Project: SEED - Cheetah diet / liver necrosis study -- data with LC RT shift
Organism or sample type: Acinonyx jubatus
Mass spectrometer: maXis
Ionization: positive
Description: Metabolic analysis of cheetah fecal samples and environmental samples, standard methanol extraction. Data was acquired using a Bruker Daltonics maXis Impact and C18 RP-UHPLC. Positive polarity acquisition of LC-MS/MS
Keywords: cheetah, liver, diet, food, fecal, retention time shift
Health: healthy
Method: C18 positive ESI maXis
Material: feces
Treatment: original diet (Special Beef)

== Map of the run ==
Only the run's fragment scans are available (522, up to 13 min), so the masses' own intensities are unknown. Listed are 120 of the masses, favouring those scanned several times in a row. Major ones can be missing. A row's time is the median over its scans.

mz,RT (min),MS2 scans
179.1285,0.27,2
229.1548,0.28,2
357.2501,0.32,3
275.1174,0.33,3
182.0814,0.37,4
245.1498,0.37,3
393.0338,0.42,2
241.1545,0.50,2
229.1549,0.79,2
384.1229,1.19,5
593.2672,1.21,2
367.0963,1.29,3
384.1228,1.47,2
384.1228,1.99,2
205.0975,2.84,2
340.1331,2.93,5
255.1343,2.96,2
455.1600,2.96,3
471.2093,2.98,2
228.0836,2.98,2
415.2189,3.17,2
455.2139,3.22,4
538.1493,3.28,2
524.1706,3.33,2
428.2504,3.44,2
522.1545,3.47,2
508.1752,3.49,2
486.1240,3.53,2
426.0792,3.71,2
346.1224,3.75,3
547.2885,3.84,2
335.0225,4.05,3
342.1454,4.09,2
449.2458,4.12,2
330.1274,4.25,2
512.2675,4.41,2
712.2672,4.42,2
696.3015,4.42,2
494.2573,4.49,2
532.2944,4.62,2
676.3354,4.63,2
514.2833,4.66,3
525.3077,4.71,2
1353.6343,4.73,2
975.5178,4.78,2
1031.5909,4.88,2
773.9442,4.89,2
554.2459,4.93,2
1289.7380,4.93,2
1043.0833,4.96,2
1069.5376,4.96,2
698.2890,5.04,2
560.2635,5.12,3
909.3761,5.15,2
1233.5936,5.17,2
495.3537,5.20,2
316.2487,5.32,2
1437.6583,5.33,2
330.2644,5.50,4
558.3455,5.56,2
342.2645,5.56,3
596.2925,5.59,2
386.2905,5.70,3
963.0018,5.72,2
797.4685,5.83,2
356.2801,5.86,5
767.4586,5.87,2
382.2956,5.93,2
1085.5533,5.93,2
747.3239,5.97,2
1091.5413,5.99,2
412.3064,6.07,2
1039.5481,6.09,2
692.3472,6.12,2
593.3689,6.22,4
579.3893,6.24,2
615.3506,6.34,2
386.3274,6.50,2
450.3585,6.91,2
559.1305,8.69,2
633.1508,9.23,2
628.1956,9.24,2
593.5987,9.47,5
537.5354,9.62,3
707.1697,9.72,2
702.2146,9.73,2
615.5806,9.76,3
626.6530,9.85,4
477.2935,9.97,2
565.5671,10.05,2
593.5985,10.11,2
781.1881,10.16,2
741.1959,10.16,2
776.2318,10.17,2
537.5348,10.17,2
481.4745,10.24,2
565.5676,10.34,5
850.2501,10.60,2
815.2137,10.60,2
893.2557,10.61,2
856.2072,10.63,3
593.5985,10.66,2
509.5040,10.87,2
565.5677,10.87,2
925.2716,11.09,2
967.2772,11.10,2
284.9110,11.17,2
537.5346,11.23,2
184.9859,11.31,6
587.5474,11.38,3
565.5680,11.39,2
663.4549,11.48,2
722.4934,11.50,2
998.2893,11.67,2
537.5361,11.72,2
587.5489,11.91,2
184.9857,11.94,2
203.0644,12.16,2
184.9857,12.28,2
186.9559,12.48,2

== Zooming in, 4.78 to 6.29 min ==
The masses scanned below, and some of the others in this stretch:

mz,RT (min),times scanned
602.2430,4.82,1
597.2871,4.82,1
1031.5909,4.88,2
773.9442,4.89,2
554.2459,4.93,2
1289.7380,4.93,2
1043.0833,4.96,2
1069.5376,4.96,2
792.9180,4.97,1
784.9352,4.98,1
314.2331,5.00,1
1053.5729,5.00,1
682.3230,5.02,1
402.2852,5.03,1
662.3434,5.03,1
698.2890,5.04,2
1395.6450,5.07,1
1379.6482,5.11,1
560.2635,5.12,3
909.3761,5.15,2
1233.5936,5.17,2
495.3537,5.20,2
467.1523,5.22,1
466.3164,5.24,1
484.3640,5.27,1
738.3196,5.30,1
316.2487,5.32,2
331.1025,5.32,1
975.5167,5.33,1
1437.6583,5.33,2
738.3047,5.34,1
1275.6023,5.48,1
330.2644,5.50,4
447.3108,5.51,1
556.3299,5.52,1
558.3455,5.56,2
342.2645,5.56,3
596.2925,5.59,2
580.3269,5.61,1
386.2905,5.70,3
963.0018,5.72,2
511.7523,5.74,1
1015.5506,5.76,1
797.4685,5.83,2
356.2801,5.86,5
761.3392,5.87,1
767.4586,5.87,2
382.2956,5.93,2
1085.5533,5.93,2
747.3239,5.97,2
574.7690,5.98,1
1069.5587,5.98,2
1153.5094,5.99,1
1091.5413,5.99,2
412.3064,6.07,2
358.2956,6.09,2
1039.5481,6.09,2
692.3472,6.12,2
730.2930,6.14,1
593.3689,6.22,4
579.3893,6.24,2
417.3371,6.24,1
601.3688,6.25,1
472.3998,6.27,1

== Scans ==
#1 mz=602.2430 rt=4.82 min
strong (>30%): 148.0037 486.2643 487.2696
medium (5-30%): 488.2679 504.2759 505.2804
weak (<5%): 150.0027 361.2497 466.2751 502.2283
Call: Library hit: CC(CCC(=O)NCCS(=O)(=O)O)C1CCC2C3CCC4CC(OS(=O)(=O)O)CCC4(C)C3CC(O)C12C; C26H45NO9S2; [M+Na]+. Alternative with the same formula: CC(CCC(=O)NCCS(=O)(=O)O)C1CCC2C3C(O)CC4CC(OS(=O)(=O)O)CCC4(C)C3CCC12C.
Peaks: 150.0027 = C3H4NO6+; 486.2643 = C25H42O7S+•; 504.2759 = C26H43NNaO5S+ loss of H2O4S

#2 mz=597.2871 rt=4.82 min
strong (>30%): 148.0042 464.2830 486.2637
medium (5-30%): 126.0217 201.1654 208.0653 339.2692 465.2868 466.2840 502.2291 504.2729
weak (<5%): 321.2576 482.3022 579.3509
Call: Comes out with scan 1, and together they fit one molecule, C26H45NO9S2, as [M+Na]+ there and [M+NH4]+ here. The ion is then C26H49N2O9S2+.

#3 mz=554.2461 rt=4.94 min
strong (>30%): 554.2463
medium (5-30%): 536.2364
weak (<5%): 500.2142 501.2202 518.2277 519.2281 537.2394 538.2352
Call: Precursor loses H2O to 536.2364, 3 H2O to 500.2142. Formula: undetermined. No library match.

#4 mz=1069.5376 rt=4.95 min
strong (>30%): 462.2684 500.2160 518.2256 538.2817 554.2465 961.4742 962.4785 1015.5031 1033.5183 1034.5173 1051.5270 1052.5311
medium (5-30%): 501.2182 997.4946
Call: Precursor loses H2O to 1051.5270, 2 H2O to 1033.5183, 3 H2O to 1015.5031. Formula: undetermined. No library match.

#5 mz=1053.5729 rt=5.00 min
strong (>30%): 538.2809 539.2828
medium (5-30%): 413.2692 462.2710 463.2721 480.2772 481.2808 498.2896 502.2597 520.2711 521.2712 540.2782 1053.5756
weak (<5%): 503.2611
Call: Ion formula C52H90N2NaO14S2+; adduct and structure open. Much of the strong signal is not assigned to this ion.

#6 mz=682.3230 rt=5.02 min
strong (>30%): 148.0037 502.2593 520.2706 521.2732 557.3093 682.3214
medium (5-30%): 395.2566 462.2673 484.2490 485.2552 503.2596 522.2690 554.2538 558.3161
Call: Likely formula C32H53NO11S ([M+Na]+, ion C32H53NNaO11S+). (p = 0.89). Likely class: Steroids and steroid derivatives.
Ranked candidates for C32H53NO11S [M+Na]+: 14% CC(CCC(=O)NCCS(=O)(=O)O)C1CCC2C3C(=O)CC4CC(OC5OC(CO)C(O)C(O)C5O)CCC4(C)C3CCC12C (in silico); 4% CC(CCC(=O)NCCS(=O)(=O)O)C1CCC2C3C(OC4OC(CO)C(O)C(O)C4O)CC4CC(=O)CCC4(C)C3CCC12C (in silico); 82% something else
Peaks: 395.2566 = C24H36NaO3+; 484.2490 = C26H39NNaO4S+ loss of C6H14O7; 502.2593 = C26H41NNaO5S+ loss of C6H12O6; 520.2706 = C26H43NNaO6S+ loss of C6H10O5; 558.3161 = C30H47NaO8+•; 682.3214 = C32H53NNaO11S+ (precursor)

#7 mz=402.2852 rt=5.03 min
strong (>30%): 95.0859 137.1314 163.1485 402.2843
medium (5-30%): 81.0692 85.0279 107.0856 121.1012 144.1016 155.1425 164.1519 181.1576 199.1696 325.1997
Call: Likely formula C21H39NO6 ([M+H]+, ion C21H40NO6+). (p = 0.89).
Peaks: 81.0692 = C6H9+; 85.0279 = C4H5O2+; 95.0859 = C7H11+; 107.0856 = C8H11+; 121.1012 = C9H13+; 144.1016 = C7H14NO2+; 155.1425 = C10H19O+; 163.1485 = C12H19+; 181.1576 = C12H21O+; 199.1696 = C12H23O2+; 325.1997 = C18H29O5+; 402.2843 = C21H40NO6+ (precursor)

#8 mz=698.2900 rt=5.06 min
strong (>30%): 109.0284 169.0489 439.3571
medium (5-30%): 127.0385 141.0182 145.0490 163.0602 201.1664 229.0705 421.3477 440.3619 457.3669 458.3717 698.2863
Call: Fragments with one fitting formula: 163.0602 C6H11O5+, 141.0182 C6H5O4+, 109.0284 C6H5O2+. Possible markers: 163.0602 (hexose oxonium). Formula: undetermined. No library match.

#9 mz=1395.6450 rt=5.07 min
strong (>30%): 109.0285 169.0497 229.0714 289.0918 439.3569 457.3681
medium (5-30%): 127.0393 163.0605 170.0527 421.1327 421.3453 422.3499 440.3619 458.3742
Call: Fragments with one fitting formula: 127.0393 C6H7O3+, 109.0285 C6H5O2+. Formula: undetermined. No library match.

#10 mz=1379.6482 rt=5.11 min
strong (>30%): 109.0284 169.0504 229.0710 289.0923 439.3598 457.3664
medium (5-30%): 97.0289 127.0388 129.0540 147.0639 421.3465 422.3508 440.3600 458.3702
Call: Best ion formula, uncertain: C65H103O31+. (p = 0.69).
Peaks: 97.0289 = C5H5O2+; 109.0284 = C6H5O2+; 127.0388 = C6H7O3+; 129.0540 = C6H9O3+; 169.0504 = C8H9O4+; 229.0710 = C10H13O6+; 289.0923 = C12H17O8+; 421.3465 = C30H45O+; 457.3664 = C30H49O3+

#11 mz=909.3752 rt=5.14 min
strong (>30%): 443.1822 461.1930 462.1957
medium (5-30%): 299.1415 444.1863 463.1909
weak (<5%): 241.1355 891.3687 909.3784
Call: Best ion formula, uncertain: C45H57N4O16+. (p = 0.59).
Peaks: 299.1415 = C20H17N3+•; 443.1822 = C23H27N2O7+; 461.1930 = C23H29N2O8+; 891.3687 = C45H55N4O15+ loss of H2O; 909.3784 = C45H57N4O16+ (precursor)

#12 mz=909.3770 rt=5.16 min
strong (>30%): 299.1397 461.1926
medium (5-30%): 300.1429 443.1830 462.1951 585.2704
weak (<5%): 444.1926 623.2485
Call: [M+H]+ of C45H56N4O16; a weak lead is C=CC1=C(C)C(=Cc2[nH]c(Cc3[nH]c(C=C4NC(=O)C(C)=C4C=C)c(C)c3CCC(=O)OC3OC(CO)C(O)C(O)C3O)c(CCC(=O)OC3OC(CO)C(O)C(O)C3O)c2C)NC1=O or something close to it. (p = 0.56). Likely class: Tetrapyrroles and derivatives.
Peaks: 299.1397 = C17H19N2O3+; 443.1830 = C26H25N3O4+•; 461.1926 = C23H29N2O8+; 585.2704 = C33H37N4O6+

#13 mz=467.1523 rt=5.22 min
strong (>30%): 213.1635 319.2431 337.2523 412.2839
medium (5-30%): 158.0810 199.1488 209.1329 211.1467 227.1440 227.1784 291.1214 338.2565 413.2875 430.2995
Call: Ion formula C20H28NaO11+; adduct and structure open. A better scan would help confirm this. Much of the strong signal is not assigned to this ion.

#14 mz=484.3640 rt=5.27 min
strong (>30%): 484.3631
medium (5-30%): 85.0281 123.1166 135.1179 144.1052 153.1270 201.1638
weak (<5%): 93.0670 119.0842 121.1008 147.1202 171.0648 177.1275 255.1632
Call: Best ion formula, uncertain: C27H50NO6+. A better scan would help confirm this.

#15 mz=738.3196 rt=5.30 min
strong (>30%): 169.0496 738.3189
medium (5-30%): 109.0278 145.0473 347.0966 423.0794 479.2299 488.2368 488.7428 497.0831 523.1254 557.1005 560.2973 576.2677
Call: Precursor loses C6H10O5 to 576.2677. Fragments with one fitting formula: 169.0496 C8H9O4+. Formula: undetermined. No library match.

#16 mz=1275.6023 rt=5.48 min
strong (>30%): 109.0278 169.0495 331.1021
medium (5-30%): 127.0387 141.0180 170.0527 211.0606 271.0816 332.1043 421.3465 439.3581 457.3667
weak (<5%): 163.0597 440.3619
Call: [M+H]+ of C61H94O28; probably Soyasaponin Af, CC(=O)OCC1OC(OC2C(O)COC(OC3C(O)C(C)(C)CC4C5=CCC6C7(C)CCC(OC8OC(C(=O)O)C(O)C(O)C8OC8OC(CO)C(O)C(O)C8O)C(C)(CO)C7CCC6(C)C5(C)CCC43C)C2O)C(OC(C)=O)C(OC(C)=O)C1OC(C)=O or a near isomer. (p = 0.78). Likely class: Organooxygen compounds.
Peaks: 109.0278 = C6H5O2+; 127.0387 = C6H7O3+; 141.0180 = C6H5O4+; 163.0597 = C6H11O5+; 169.0495 = C8H9O4+; 211.0606 = C10H11O5+; 271.0816 = C12H15O7+; 331.1021 = C14H19O9+; 421.3465 = C30H45O+; 439.3581 = C30H47O2+; 457.3667 = C30H49O3+

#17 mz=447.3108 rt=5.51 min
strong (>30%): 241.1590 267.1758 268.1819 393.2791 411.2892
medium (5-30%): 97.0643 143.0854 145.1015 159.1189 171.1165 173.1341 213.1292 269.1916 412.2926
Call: Tentatively 7alpha,12alpha-dihydroxy-3-oxocholest-4-en-27-oic acid, CC(CCCC(C)C1CCC2C3C(O)CC4=CC(=O)CCC4(C)C3CC(O)C12C)C(=O)O (C27H42O5, [M+H]+). (p = 0.68). Likely class: Steroids and steroid derivatives.
Ranked candidates for C27H42O5 [M+H]+: 68% 7alpha,12alpha-dihydroxy-3-oxocholest-4-en-27-oic acid, CC(CCCC(C)C1CCC2C3C(O)CC4=CC(=O)CCC4(C)C3CC(O)C12C)C(=O)O; 5% CC(CCC(=O)C(C)(C)O)C1CCC2C3C(O)CC4=CC(=O)CCC4(C)C3CC(O)C12C; 27% something else
Peaks: 97.0643 = C6H9O+; 143.0854 = C11H11+; 145.1015 = C11H13+; 171.1165 = C13H15+; 241.1590 = C17H21O+; 268.1819 = C19H24O+•; 393.2791 = C27H37O2+ loss of 3 H2O; 411.2892 = C27H39O3+ loss of 2 H2O

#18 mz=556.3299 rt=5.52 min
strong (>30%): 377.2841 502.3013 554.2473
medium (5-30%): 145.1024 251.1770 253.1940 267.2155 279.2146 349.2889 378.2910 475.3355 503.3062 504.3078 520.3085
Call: Best ion formula, uncertain: C29H50NO7S+.

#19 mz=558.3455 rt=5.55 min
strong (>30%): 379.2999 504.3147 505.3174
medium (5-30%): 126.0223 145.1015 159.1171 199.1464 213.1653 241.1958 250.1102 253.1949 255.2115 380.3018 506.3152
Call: [M+H]+ of C29H51NO7S; a weak lead is CC(CCCC(C)C1CCC2C3C(O)CC4CC(O)CCC4(C)C3CC(O)C12C)C(=O)NCCS(=O)(=O)O or something close to it. (p = 0.51). Likely class: Steroids and steroid derivatives.
Ranked candidates for C29H51NO7S [M+H]+: 27% CC(CCCC(C)C1CCC2C3C(O)CC4CC(O)CCC4(C)C3CC(O)C12C)C(=O)NCCS(=O)(=O)O; 6% CC(CCCC(C)C1C(O)CC2C3C(O)CC4CC(O)CCC4(C)C3CCC21C)C(=O)NCCS(=O)(=O)O (in silico); 5% CC(CCCC(C)C1CCC2C3C(O)CC4CC(O)CC(O)C4(C)C3CCC12C)C(=O)NCCS(=O)(=O)O; 62% something else
Peaks: 126.0223 = C2H8NO3S+; 145.1015 = C11H13+; 159.1171 = C12H15+; 241.1958 = C18H25+; 250.1102 = C10H20NO4S+; 253.1949 = C19H25+; 255.2115 = C19H27+; 379.2999 = C27H39O+; 504.3147 = C29H46NO4S+ loss of 3 H2O; 506.3152 = C25H48NO7S+ loss of C4H4

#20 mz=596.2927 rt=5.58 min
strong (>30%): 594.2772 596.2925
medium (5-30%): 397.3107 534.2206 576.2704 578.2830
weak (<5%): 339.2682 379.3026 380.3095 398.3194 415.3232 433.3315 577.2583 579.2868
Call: Precursor loses H2O to 578.2830. Formula candidates: C30H47ClN3O5S+, score 0.09. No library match.

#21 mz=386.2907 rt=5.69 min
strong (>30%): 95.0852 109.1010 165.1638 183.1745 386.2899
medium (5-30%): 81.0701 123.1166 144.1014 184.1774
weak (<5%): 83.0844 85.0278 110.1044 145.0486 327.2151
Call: Likely formula C21H39NO5 ([M+H]+, ion C21H40NO5+). (p = 0.85).
Peaks: 81.0701 = C6H9+; 85.0278 = C4H5O2+; 95.0852 = C7H11+; 109.1010 = C8H13+; 123.1166 = C9H15+; 144.1014 = C7H14NO2+; 145.0486 = C6H9O4+; 165.1638 = C12H21+; 183.1745 = C12H23O+; 327.2151 = C18H31O5+ loss of C3H9N; 386.2899 = C21H40NO5+ (precursor)

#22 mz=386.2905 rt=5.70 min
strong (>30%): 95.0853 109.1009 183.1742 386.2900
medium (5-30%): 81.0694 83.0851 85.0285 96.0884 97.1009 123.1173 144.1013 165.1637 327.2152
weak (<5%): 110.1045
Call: Likely formula C21H39NO5 ([M+H]+, ion C21H40NO5+). (p = 0.85).
Peaks: 81.0694 = C6H9+; 83.0851 = C6H11+; 85.0285 = C4H5O2+; 95.0853 = C7H11+; 97.1009 = C7H13+; 109.1009 = C8H13+; 123.1173 = C9H15+; 144.1013 = C7H14NO2+; 165.1637 = C12H21+; 183.1742 = C12H23O+; 327.2152 = C18H31O5+ loss of C3H9N; 386.2900 = C21H40NO5+ (precursor)

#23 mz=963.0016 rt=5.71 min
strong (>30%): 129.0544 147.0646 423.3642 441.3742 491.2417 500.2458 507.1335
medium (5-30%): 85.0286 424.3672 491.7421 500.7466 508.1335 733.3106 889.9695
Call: Fragments with one fitting formula: 129.0544 C6H9O3+, 85.0286 C4H5O2+. Formula: undetermined. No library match.

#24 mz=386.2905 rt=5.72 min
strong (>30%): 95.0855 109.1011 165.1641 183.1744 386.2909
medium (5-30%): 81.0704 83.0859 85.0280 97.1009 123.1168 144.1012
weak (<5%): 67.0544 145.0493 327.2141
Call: Likely formula C21H39NO5 ([M+H]+, ion C21H40NO5+). (p = 0.85).
Peaks: 67.0544 = C5H7+; 81.0704 = C6H9+; 83.0859 = C6H11+; 85.0280 = C4H5O2+; 95.0855 = C7H11+; 97.1009 = C7H13+; 109.1011 = C8H13+; 123.1168 = C9H15+; 144.1012 = C7H14NO2+; 145.0493 = C6H9O4+; 165.1641 = C12H21+; 183.1744 = C12H23O+; 386.2909 = C21H40NO5+ (precursor)

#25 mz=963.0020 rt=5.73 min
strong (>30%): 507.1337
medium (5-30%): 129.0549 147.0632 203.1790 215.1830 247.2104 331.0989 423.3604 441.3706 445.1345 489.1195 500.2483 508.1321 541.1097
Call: Fragments with one fitting formula: 129.0549 C6H9O3+. Formula: undetermined. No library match.

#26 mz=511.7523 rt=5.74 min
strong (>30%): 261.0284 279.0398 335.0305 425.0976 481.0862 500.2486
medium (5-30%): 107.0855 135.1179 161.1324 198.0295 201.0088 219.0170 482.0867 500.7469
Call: Fragments with one fitting formula: 161.1324 C12H17+, 107.0855 C8H11+. Formula: undetermined. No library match.

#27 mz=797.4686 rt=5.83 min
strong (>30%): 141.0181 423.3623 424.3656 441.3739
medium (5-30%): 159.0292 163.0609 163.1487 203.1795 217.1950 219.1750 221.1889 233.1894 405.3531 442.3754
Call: [M+H]+ of C42H68O14; a weak lead is Soyasaponin III, CC1(C)CC(O)C2(C)CCC3(C)C(=CCC4C5(C)CCC(OC6OC(C(=O)O)C(O)C(O)C6OC6OC(CO)C(O)C(O)C6O)C(C)(CO)C5CCC43C)C2C1 or something close to it. (p = 0.69).
Peaks: 141.0181 = C6H5O4+; 159.0292 = C6H7O5+; 163.0609 = C6H11O5+; 163.1487 = C12H19+; 203.1795 = C15H23+; 217.1950 = C16H25+; 219.1750 = C15H23O+; 221.1889 = C15H25O+; 233.1894 = C16H25O+; 423.3623 = C30H47O+; 441.3739 = C30H49O2+

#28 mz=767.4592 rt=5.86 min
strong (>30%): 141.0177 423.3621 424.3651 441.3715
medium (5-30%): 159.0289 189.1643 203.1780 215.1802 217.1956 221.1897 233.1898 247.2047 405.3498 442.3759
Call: [M+H]+ of C41H66O13; probably Soyasaponin IV, CC1(C)CC(O)C2(C)CCC3(C)C(=CCC4C5(C)CCC(OC6OC(C(=O)O)C(O)C(O)C6OC6OCC(O)C(O)C6O)C(C)(CO)C5CCC43C)C2C1 or a near isomer. (p = 0.84).
Ranked candidates for C41H66O13 [M+H]+: 31% Soyasaponin IV, CC1(C)CC(O)C2(C)CCC3(C)C(=CCC4C5(C)CCC(OC6OC(C(=O)O)C(O)C(O)C6OC6OCC(O)C(O)C6O)C(C)(CO)C5CCC43C)C2C1; 5% CC1(C)CC(O)C2(C)CCC3(C)C(=CCC4C5(C)CCC(OC6OC(C(=O)O)C(O)C(O)C6OC6OC(CO)C(O)C6O)C(C)(CO)C5CCC43C)C2C1; 64% something else
Peaks: 141.0177 = C6H5O4+; 159.0289 = C6H7O5+; 189.1643 = C14H21+; 215.1802 = C16H23+; 217.1956 = C16H25+; 221.1897 = C15H25O+; 233.1898 = C16H25O+; 247.2047 = C17H27O+; 405.3498 = C30H45+; 423.3621 = C30H47O+; 441.3715 = C30H49O2+

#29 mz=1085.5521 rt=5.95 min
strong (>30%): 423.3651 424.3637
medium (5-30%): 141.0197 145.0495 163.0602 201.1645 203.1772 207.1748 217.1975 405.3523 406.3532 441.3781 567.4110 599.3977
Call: Best ion formula, uncertain: C54H85O22+. A better scan would help confirm this.

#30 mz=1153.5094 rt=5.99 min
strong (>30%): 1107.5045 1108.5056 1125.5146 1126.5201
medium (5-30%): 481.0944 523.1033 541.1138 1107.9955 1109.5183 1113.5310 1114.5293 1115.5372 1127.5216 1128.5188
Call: Precursor loses CO to 1125.5146, CO2 to 1109.5183, CH2O2 to 1107.5045. Formula: undetermined. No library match.

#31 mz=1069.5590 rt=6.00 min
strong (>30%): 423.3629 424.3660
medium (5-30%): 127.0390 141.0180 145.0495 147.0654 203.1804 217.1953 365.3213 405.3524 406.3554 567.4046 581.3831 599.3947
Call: [M+H]+ of C54H84O21; probably Soyasaponin bg, CC1=C(O)C(=O)CC(OC2CC(C)(C)CC3C4=CCC5C6(C)CCC(OC7OC(C(=O)O)C(O)C(O)C7OC7OC(CO)C(O)C(O)C7OC7OC(C)C(O)C(O)C7O)C(C)(CO)C6CCC5(C)C4(C)CCC23C)O1 or a near isomer. (p = 0.72).
Peaks: 127.0390 = C6H7O3+; 141.0180 = C6H5O4+; 145.0495 = C6H9O4+; 147.0654 = C6H11O4+; 217.1953 = C16H25+; 365.3213 = C27H41+; 405.3524 = C30H45+; 423.3629 = C30H47O+; 599.3947 = C36H55O7+

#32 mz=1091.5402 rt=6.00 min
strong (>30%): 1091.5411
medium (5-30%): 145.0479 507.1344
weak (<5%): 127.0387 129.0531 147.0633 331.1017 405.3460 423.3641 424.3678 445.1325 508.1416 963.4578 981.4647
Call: Appears at about the same time as scan 31, and the two masses fit one molecule, C54H84O21, as [M+H]+ there and [M+Na]+ here. [M+Na]+ of C54H84O21; a weak lead is Soyasaponin bg, CC1=C(O)C(=O)CC(OC2CC(C)(C)CC3C4=CCC5C6(C)CCC(OC7OC(C(=O)O)C(O)C(O)C7OC7OC(CO)C(O)C(O)C7OC7OC(C)C(O)C(O)C7O)C(C)(CO)C6CCC5(C)C4(C)CCC23C)O1 or something close to it. (p = 0.70). Likely class: Prenol lipids.
Peaks: 127.0387 = C6H7O3+; 129.0531 = C4H10NaO3+; 145.0479 = C4H10NaO4+; 331.1017 = C14H19O9+; 424.3678 = C28H49NaO+•; 1091.5411 = C54H84NaO21+ (precursor)

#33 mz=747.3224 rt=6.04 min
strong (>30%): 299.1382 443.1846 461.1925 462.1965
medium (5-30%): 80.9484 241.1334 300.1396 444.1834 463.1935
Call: [M+H]+ of C39H46N4O11; a weak lead is C=CC1=C(C)C(=Cc2[nH]c(Cc3[nH]c(C=C4NC(=O)C(C)=C4C=C)c(C)c3CCC(=O)OCC3OC(O)C(O)C(O)C3O)c(CCC(=O)O)c2C)NC1=O or something close to it. (p = 0.52).
Ranked candidates for C39H46N4O11 [M+H]+: 8% C=CC1=C(C)C(=Cc2[nH]c(Cc3[nH]c(C=C4NC(=O)C(C)=C4C=C)c(C)c3CCC(=O)OCC3OC(O)C(O)C(O)C3O)c(CCC(=O)O)c2C)NC1=O; 8% C=CC1=C(C)C(=Cc2[nH]c(Cc3[nH]c(C=C4NC(=O)C(C)=C4C=C)c(C)c3CCC(=O)O)c(CCC(=O)OC3OC(CO)C(O)C(O)C3O)c2C)NC1=O; 3% C=CC1=C(C)C(=Cc2[nH]c(Cc3[nH]c(C=C4NC(=O)C(C)=C4C=C)c(C)c3CCC(=O)O)c(CCC(=O)OC3C(O)OC(CO)C(O)C3O)c2C)NC1=O (in silico); 81% something else
Peaks: 241.1334 = C15H17N2O+; 299.1382 = C17H19N2O3+; 443.1846 = C28H27O5+; 461.1925 = C23H29N2O8+; 463.1935 = C19H31N2O11+

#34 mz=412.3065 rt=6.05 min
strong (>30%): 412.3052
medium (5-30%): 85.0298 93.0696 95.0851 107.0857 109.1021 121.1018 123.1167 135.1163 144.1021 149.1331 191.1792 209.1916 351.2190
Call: A weak lead: CAR 16:2;O, C23H41NO5, [M+H]+. (p = 0.53).
Peaks: 93.0696 = C7H9+; 95.0851 = C7H11+; 107.0857 = C8H11+; 121.1018 = C9H13+; 123.1167 = C9H15+; 135.1163 = C10H15+; 144.1021 = C7H14NO2+; 149.1331 = C11H17+; 191.1792 = C14H23+; 412.3052 = C23H42NO5+ (precursor)

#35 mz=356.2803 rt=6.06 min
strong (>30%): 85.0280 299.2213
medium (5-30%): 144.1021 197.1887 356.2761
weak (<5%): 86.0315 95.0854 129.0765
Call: Likely formula C20H37NO4 ([M+H]+, ion C20H38NO4+). (p = 0.88). Likely class: Fatty Acyls.
Peaks: 85.0280 = C4H5O2+; 144.1021 = C7H14NO2+; 299.2213 = C17H31O4+ loss of C3H7N; 356.2761 = C20H38NO4+ (precursor)

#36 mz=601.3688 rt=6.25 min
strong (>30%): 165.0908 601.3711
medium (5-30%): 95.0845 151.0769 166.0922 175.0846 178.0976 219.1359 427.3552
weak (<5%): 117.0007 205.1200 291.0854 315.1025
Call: Likely formula C33H54O8 ([M+Na]+, ion C33H54NaO8+). (p = 0.84). Likely class: Steroids and steroid derivatives. This ion alone may not settle the call.
Peaks: 95.0845 = C7H11+; 165.0908 = C10H13O2+; 205.1200 = C11H18NaO2+; 219.1359 = C12H20NaO2+; 291.0854 = C15H15O6+; 601.3711 = C33H54NaO8+ (precursor)

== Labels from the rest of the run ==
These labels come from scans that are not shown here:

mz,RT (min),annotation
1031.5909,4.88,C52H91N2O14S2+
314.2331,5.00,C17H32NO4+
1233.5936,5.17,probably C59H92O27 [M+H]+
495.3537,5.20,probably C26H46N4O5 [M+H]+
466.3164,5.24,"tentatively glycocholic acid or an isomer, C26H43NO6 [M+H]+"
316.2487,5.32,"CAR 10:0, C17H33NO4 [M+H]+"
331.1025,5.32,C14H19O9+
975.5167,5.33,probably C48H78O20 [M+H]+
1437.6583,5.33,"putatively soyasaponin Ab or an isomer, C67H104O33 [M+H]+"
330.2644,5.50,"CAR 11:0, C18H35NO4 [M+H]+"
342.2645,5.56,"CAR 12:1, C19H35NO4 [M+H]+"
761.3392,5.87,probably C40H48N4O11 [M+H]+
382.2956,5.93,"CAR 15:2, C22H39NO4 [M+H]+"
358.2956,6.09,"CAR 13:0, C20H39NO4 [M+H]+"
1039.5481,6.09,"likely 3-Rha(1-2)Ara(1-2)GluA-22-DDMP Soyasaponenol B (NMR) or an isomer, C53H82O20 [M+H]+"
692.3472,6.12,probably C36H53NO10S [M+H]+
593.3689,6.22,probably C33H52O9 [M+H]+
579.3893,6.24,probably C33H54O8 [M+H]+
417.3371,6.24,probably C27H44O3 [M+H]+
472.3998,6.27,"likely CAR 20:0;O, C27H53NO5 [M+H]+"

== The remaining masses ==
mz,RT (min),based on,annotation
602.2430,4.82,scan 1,"putatively CC(CCC(=O)NCCS(=O)(=O)O)C1CCC2C3CCC4CC(OS(=O)(=O)O)CCC4(C)C3CC(O)C12C or an isomer, C26H45NO9S2 [M+Na]+"
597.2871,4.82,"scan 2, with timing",probably [M+NH4]+ of the molecule that gives 602.2430 (C26H45NO9S2)
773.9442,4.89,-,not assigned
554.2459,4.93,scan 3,not assigned
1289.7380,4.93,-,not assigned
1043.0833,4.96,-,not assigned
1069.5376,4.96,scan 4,not assigned
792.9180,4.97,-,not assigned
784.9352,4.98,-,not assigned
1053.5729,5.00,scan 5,probably C52H90N2NaO14S2+ (the spectrum may be mixed)
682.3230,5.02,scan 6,probably C32H53NO11S [M+Na]+
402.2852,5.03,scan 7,probably C21H39NO6 [M+H]+
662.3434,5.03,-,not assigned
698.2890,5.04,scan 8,not assigned
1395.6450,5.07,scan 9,not assigned
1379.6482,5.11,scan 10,tentatively C65H103O31+
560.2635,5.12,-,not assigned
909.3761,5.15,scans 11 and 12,"tentatively C=CC1=C(C)C(=Cc2[nH]c(Cc3[nH]c(C=C4NC(=O)C(C)=C4C=C)c(C)c3CCC(=O)OC3OC(CO)C(O)C(O)C3O)c(CCC(=O)OC3OC(CO)C(O)C(O)C3O)c2C)NC1=O or an isomer, C45H56N4O16 [M+H]+"
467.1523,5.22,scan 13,probably C20H28NaO11+ (the spectrum may be mixed)
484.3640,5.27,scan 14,tentatively C27H50NO6+
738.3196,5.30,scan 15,not assigned
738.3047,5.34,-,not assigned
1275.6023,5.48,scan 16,"likely Soyasaponin Af or an isomer, C61H94O28 [M+H]+"
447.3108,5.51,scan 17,"tentatively 7alpha,12alpha-dihydroxy-3-oxocholest-4-en-27-oic acid, C27H42O5 [M+H]+"
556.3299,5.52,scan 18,tentatively C29H50NO7S+
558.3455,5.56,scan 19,"tentatively CC(CCCC(C)C1CCC2C3C(O)CC4CC(O)CCC4(C)C3CC(O)C12C)C(=O)NCCS(=O)(=O)O or an isomer, C29H51NO7S [M+H]+"
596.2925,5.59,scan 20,not assigned
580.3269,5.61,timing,probably [M+Na]+ of the molecule that gives 558.3455 (C29H51NO7S)
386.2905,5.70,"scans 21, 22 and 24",probably C21H39NO5 [M+H]+
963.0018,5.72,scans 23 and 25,not assigned
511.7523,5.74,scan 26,not assigned
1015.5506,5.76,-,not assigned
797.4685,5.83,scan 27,"tentatively Soyasaponin III or an isomer, C42H68O14 [M+H]+"
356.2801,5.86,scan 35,probably C20H37NO4 [M+H]+
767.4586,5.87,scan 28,"likely Soyasaponin IV or an isomer, C41H66O13 [M+H]+"
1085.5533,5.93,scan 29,tentatively C54H85O22+
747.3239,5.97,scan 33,"tentatively C=CC1=C(C)C(=Cc2[nH]c(Cc3[nH]c(C=C4NC(=O)C(C)=C4C=C)c(C)c3CCC(=O)OCC3OC(O)C(O)C(O)C3O)c(CCC(=O)O)c2C)NC1=O or an isomer, C39H46N4O11 [M+H]+"
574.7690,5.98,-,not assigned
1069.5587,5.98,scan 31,"likely Soyasaponin bg or an isomer, C54H84O21 [M+H]+"
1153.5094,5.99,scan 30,not assigned
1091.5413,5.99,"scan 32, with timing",probably [M+Na]+ of the molecule that gives 1069.5587 (likely Soyasaponin bg or an isomer)
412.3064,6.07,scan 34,"tentatively CAR 16:2;O, C23H41NO5 [M+H]+"
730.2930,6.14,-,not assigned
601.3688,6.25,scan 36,probably C33H54O8 [M+Na]+

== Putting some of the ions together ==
- At 4.82 min, 2 masses probably come from one molecule, putatively CC(CCC(=O)NCCS(=O)(=O)O)C1CCC2C3CCC4CC(OS(=O)(=O)O)CCC4(C)C3CC(O)C12C or an isomer (C26H45NO9S2): 602.2430 [M+Na]+ and 597.2871 [M+NH4]+.
- At 5.56 min, 2 masses probably come from one molecule, tentatively CC(CCCC(C)C1CCC2C3C(O)CC4CC(O)CCC4(C)C3CC(O)C12C)C(=O)NCCS(=O)(=O)O or an isomer (C29H51NO7S): 558.3455 [M+H]+ and 580.3269 [M+Na]+.
- At 5.98 min, 2 masses probably come from one molecule, likely Soyasaponin bg or an isomer (C54H84O21): 1069.5587 [M+H]+ and 1091.5413 [M+Na]+.